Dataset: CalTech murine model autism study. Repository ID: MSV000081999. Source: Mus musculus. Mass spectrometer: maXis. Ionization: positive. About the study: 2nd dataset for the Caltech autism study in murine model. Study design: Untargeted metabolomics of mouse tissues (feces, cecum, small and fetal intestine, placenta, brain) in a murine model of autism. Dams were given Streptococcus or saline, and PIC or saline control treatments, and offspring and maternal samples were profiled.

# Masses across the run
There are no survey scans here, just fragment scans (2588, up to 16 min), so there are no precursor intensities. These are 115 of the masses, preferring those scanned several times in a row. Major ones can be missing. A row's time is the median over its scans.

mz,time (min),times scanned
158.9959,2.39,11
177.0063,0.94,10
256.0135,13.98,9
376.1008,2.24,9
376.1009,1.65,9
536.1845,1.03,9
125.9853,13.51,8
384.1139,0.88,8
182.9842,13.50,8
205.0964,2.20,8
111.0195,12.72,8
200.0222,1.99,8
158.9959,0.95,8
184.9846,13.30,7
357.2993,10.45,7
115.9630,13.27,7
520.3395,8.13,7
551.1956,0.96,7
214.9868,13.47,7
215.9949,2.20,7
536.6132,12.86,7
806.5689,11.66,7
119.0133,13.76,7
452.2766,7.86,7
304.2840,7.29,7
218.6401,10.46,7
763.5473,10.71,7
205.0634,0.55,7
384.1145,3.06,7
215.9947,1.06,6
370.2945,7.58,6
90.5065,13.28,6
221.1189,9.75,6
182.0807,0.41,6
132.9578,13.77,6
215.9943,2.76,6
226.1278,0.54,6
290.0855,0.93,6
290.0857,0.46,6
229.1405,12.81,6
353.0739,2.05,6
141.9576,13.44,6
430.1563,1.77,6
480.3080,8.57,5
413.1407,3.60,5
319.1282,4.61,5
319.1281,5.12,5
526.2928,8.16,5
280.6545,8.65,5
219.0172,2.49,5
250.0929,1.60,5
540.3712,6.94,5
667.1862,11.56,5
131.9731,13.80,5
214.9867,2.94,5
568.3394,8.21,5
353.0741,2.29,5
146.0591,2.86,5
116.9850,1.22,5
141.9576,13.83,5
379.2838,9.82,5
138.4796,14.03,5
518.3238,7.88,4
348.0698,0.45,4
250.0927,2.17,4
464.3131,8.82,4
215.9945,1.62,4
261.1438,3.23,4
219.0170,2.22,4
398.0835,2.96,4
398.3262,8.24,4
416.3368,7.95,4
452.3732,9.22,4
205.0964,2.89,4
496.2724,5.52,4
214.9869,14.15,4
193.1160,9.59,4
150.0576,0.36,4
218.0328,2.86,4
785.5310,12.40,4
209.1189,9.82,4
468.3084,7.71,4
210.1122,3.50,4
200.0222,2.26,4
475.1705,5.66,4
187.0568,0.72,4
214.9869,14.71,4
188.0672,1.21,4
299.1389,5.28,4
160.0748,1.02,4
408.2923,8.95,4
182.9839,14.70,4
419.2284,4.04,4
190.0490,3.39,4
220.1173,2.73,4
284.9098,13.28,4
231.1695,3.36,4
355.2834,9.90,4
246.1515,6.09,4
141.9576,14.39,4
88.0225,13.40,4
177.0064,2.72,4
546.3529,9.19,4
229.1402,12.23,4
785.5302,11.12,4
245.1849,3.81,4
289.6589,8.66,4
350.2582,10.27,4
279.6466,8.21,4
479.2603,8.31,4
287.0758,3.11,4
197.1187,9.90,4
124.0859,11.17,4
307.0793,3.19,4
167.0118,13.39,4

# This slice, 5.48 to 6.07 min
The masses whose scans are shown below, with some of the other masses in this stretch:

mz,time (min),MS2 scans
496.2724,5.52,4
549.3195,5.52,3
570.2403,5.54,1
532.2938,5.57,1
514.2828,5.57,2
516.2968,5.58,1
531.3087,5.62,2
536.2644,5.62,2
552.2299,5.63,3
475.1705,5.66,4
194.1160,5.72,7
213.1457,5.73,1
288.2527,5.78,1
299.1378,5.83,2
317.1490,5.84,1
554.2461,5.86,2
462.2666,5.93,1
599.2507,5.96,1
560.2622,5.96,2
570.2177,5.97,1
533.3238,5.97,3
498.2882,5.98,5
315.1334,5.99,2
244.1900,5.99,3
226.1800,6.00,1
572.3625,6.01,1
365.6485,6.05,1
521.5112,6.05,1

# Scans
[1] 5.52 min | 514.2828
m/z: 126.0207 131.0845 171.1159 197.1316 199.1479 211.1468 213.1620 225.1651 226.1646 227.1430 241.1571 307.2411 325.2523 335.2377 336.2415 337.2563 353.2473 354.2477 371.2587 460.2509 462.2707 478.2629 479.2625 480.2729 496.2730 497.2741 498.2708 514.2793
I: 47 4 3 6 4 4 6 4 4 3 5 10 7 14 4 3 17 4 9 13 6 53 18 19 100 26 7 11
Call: Neutral losses: 3 H2O to 460.2509. Peaks explained: 353.2473 C21H37O2S+, 126.0207 C2H8NO3S+. Likely formula C26H43NO7S ([M+H]+, ion C26H44NO7S+).

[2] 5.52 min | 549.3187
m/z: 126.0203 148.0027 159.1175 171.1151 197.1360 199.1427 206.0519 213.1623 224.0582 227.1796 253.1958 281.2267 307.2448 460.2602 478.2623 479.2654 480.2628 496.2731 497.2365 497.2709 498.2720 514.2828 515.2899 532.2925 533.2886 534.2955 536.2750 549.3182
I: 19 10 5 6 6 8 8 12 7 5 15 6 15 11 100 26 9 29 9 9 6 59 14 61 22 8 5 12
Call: Assigned product ions: 532.2925 C26H46NO8S+, 213.1623 C16H21+, 199.1427 C10H19N2O2+. Ion formula probably C26H49N2O8S+.

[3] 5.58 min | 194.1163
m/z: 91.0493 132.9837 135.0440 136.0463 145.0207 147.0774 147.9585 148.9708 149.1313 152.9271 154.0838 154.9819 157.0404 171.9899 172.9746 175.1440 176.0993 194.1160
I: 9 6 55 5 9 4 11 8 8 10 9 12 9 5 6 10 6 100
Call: The ion is C11H16NO2+. This scan alone may not settle the call.

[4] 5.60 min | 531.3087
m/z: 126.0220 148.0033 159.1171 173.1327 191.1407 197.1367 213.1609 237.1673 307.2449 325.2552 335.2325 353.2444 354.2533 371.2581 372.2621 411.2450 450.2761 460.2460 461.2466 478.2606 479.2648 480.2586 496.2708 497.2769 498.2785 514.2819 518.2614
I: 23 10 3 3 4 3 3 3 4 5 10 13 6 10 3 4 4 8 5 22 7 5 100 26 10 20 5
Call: Comes out with scan 1, and together they fit one molecule, C26H43NO7S, as [M+H]+ there and [M+NH4]+ here. The ion is then C26H47N2O7S+.
Chance of each structure for C26H43NO7S [M+NH4]+: 7-oxo-taurodeoxycholate, CC(CCC(=O)NCCS(=O)(=O)O)C1CCC2C3C(=O)CC4CC(O)CCC4(C)C3CC(O)C12C 10%; not listed 90%

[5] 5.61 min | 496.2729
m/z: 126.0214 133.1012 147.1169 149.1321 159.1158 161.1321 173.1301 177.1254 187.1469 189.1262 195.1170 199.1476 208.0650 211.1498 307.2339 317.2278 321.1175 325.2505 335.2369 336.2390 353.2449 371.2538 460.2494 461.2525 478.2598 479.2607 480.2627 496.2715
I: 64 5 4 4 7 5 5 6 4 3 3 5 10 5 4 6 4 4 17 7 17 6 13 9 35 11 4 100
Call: Comes out with scan 1, and the two masses fit one molecule, C26H43NO7S, as [M+H]+ there and [M+H-H2O]+ here. The ion is then C26H42NO6S+.

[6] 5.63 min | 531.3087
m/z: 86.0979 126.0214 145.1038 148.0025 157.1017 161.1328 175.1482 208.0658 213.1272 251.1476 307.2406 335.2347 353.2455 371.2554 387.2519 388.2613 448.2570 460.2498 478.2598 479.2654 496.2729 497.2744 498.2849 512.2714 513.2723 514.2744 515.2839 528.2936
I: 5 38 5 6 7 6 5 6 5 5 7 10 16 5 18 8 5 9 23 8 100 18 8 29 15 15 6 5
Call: Appears at about the same time as scan 1, and the two masses fit one molecule, C26H43NO7S, as [M+H]+ there and [M+NH4]+ here. The ion is then C26H47N2O7S+.

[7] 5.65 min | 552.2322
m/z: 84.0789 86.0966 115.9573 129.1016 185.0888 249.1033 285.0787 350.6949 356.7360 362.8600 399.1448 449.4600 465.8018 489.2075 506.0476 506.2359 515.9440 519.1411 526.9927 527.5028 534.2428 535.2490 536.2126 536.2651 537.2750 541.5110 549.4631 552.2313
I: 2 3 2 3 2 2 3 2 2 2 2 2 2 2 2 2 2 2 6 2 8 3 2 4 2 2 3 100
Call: Low-mass fragments fit 129.1016 C6H13N2O+, 86.0966 C5H12N+. No confident formula. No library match.

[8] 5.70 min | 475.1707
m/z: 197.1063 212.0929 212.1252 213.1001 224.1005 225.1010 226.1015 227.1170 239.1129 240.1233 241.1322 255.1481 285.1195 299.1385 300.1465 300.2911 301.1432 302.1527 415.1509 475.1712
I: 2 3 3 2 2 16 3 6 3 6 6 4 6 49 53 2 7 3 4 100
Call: Neutral losses: C6H8O6 to 299.1385. No confident formula. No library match.

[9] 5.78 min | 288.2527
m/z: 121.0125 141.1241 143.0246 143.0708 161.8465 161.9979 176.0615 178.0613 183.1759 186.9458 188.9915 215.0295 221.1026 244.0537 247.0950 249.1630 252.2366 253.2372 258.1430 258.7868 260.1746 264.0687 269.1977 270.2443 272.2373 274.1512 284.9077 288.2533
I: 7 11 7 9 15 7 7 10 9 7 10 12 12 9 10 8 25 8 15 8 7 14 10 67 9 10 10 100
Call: Ion formula probably C16H34NO3+.

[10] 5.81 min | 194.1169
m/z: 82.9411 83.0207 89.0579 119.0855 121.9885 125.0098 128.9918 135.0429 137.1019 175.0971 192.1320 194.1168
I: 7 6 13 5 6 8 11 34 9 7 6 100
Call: Neutral losses: C3H9N to 135.0429, C2H5NO2 to 119.0855. Peaks explained: 135.0429 C8H7O2+, 119.0855 C9H11+. Likely formula C11H15NO2 ([M+H]+, ion C11H16NO2+).

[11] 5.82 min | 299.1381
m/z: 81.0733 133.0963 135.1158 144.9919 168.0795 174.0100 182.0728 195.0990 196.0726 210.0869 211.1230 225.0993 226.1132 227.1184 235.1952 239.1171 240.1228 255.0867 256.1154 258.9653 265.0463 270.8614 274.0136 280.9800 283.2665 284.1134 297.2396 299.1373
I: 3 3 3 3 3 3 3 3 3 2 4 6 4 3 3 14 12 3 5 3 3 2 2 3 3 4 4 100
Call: Neutral losses: C2H4O2 to 239.1171. Fragments: 239.1171 C15H15N2O+, 168.0795 C12H10N+, 135.1158 C10H15+. Ion formula probably C17H19N2O3+.

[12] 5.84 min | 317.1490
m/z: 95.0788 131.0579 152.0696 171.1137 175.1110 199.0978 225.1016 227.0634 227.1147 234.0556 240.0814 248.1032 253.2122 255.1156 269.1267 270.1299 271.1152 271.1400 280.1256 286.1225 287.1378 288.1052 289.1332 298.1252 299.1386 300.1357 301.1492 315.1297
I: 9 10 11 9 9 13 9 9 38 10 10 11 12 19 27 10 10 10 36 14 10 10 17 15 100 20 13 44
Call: Fragments: 287.1378 C16H19N2O3+, 269.1267 C16H17N2O2+, 225.1016 C14H13N2O+, 152.0696 C8H10NO2+. Likely formula C17H20N2O4 ([M+H]+, ion C17H21N2O4+).

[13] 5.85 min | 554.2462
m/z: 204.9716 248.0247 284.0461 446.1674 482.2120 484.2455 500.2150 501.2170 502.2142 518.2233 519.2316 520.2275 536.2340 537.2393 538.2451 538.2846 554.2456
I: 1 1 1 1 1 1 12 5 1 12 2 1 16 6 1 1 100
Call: Neutral losses: H2O to 536.2340, 2 H2O to 518.2233. No confident formula. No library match.

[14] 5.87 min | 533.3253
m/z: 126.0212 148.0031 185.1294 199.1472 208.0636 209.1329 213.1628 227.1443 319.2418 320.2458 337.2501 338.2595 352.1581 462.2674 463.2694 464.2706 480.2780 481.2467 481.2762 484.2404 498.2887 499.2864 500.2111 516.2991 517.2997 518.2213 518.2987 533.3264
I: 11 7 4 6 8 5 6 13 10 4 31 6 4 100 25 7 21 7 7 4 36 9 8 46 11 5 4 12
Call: Ion formula probably C26H49N2O7S+. This scan alone may not settle the call.

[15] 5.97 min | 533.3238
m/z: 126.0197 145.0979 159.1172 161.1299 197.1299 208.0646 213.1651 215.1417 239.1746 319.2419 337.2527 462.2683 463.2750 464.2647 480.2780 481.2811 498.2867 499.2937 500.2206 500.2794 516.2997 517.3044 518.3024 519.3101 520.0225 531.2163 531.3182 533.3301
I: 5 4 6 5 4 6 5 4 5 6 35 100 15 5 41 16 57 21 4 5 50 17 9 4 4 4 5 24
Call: The ion is C26H49N2O7S+. This scan alone may not settle the call.

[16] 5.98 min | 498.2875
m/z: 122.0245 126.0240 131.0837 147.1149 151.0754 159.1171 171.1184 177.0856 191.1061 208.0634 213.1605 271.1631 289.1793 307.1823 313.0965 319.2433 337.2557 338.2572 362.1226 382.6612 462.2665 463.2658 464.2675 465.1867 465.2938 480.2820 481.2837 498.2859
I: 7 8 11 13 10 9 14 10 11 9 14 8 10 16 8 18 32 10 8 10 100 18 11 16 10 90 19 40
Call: Fragments: 337.2557 C17H37O6+, 319.2433 C21H35S+, 191.1061 C12H15O2+, 171.1184 C10H19S+. The ion is C26H44NO6S+. May be an in-source fragment.

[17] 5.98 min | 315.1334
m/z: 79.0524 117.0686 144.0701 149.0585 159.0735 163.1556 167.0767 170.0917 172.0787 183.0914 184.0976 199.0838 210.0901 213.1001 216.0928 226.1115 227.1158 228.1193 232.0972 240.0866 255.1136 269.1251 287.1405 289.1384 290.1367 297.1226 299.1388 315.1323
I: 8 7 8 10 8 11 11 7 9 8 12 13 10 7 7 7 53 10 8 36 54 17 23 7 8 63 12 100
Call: Neutral losses: H2O to 297.1226, C5H8O4 to 183.0914. Fragment formulas: 297.1226 C17H17N2O3+, 227.1158 C14H15N2O+, 213.1001 C13H13N2O+, 210.0901 C14H12NO+, 183.0914 C12H11N2+, 149.0585 C9H9O2+. Likely formula C17H18N2O4 ([M+H]+, ion C17H19N2O4+).

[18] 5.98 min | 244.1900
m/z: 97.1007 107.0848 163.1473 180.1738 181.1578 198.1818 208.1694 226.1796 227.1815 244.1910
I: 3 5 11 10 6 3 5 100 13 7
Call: Peaks explained: 226.1796 C13H24NO2+, 163.1473 C12H19+. Likely formula C13H25NO3 ([M+H]+, ion C13H26NO3+). Estimated probability 0.95. Likely class: Fatty Acyls.
Chance of each structure for C13H25NO3 [M+H]+: 13-amino-13-oxotridecanoic acid, NC(=O)CCCCCCCCCCCC(=O)O (in silico) 21%; not listed 79%

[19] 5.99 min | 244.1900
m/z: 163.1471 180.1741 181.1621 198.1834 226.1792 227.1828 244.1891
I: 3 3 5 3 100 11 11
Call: Likely formula C13H25NO3 ([M+H]+, ion C13H26NO3+). Estimated probability 0.98.

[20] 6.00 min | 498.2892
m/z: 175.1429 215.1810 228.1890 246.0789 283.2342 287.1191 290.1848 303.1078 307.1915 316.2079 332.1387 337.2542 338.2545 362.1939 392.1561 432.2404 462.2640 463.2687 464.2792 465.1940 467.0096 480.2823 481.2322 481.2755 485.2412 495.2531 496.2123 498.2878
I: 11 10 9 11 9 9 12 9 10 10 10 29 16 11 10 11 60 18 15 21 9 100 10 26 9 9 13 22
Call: Fragment formulas: 462.2640 C26H40NO4S+, 337.2542 C21H37OS+, 246.0789 C10H16NO4S+. Ion formula probably C26H44NO6S+. May be an in-source fragment.

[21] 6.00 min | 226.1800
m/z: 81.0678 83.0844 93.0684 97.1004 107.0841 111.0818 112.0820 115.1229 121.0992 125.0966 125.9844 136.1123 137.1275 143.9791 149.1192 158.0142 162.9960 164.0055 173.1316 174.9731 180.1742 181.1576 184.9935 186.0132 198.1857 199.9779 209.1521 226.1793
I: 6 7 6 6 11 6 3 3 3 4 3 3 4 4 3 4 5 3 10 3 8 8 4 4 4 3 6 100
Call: Neutral losses: NH3 to 209.1521, CH3NO to 181.1576, CH2O2 to 180.1742. Fragment formulas: 209.1521 C13H21O2+, 181.1576 C12H21O+, 180.1742 C12H22N+, 173.1316 C13H17+, 107.0841 C8H11+, 83.0844 C6H11+. The ion is C13H24NO2+.

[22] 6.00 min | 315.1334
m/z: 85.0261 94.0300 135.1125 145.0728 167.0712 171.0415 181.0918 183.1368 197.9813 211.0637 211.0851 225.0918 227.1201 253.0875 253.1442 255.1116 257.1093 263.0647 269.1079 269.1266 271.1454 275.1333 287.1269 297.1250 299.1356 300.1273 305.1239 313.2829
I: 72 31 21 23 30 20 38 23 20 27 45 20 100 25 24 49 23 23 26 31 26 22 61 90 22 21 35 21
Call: Neutral losses: CH2O2 to 269.1266, C2H4O2 to 255.1116. Fragments: 255.1116 C15H15N2O2+, 211.0851 C13H11N2O+. Likely formula C17H18N2O4 ([M+H]+, ion C17H19N2O4+).

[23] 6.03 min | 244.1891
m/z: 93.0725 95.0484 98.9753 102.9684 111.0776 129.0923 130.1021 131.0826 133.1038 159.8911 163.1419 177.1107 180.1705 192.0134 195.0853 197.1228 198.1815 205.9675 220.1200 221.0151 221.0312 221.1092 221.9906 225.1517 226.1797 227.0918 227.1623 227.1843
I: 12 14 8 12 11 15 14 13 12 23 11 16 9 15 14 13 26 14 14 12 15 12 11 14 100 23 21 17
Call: Neutral losses: NH3 to 227.1623. The ion is C13H26NO3+. This scan alone may not settle the call. Much of the strong signal is not assigned to this ion.

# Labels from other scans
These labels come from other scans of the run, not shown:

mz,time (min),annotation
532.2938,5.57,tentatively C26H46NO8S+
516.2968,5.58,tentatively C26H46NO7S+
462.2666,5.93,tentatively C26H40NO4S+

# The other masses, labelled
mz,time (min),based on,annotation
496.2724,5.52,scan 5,C26H42NO6S+
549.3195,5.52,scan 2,tentatively C26H49N2O8S+
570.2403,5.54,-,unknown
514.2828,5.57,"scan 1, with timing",probably [M+H]+ of the molecule that gives 531.3087 (C26H43NO7S)
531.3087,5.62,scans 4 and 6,probably C26H43NO7S [M+NH4]+
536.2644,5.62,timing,probably [M+Na]+ of the molecule that gives 531.3087 (C26H43NO7S)
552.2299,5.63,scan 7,unknown
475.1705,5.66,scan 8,unknown
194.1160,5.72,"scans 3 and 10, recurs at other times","probably C11H15NO2 [M+H]+ (perhaps background, or a peak's tail)"
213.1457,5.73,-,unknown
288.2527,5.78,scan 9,tentatively C16H34NO3+
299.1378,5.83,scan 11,tentatively C17H19N2O3+
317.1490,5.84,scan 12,probably C17H20N2O4 [M+H]+
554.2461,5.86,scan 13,unknown
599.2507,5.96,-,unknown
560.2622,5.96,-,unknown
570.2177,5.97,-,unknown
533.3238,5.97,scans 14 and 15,tentatively C26H49N2O7S+
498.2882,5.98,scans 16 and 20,probably C26H44NO6S+
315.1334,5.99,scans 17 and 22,probably C17H18N2O4 [M+H]+
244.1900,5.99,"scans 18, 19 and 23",probably C13H25NO3 [M+H]+
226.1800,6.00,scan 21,probably C13H24NO2+
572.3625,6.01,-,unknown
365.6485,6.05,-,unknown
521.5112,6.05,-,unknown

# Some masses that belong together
- At 5.62 min, 3 masses probably come from one molecule, C26H43NO7S: 531.3087 [M+NH4]+, 514.2828 [M+H]+ and 536.2644 [M+Na]+.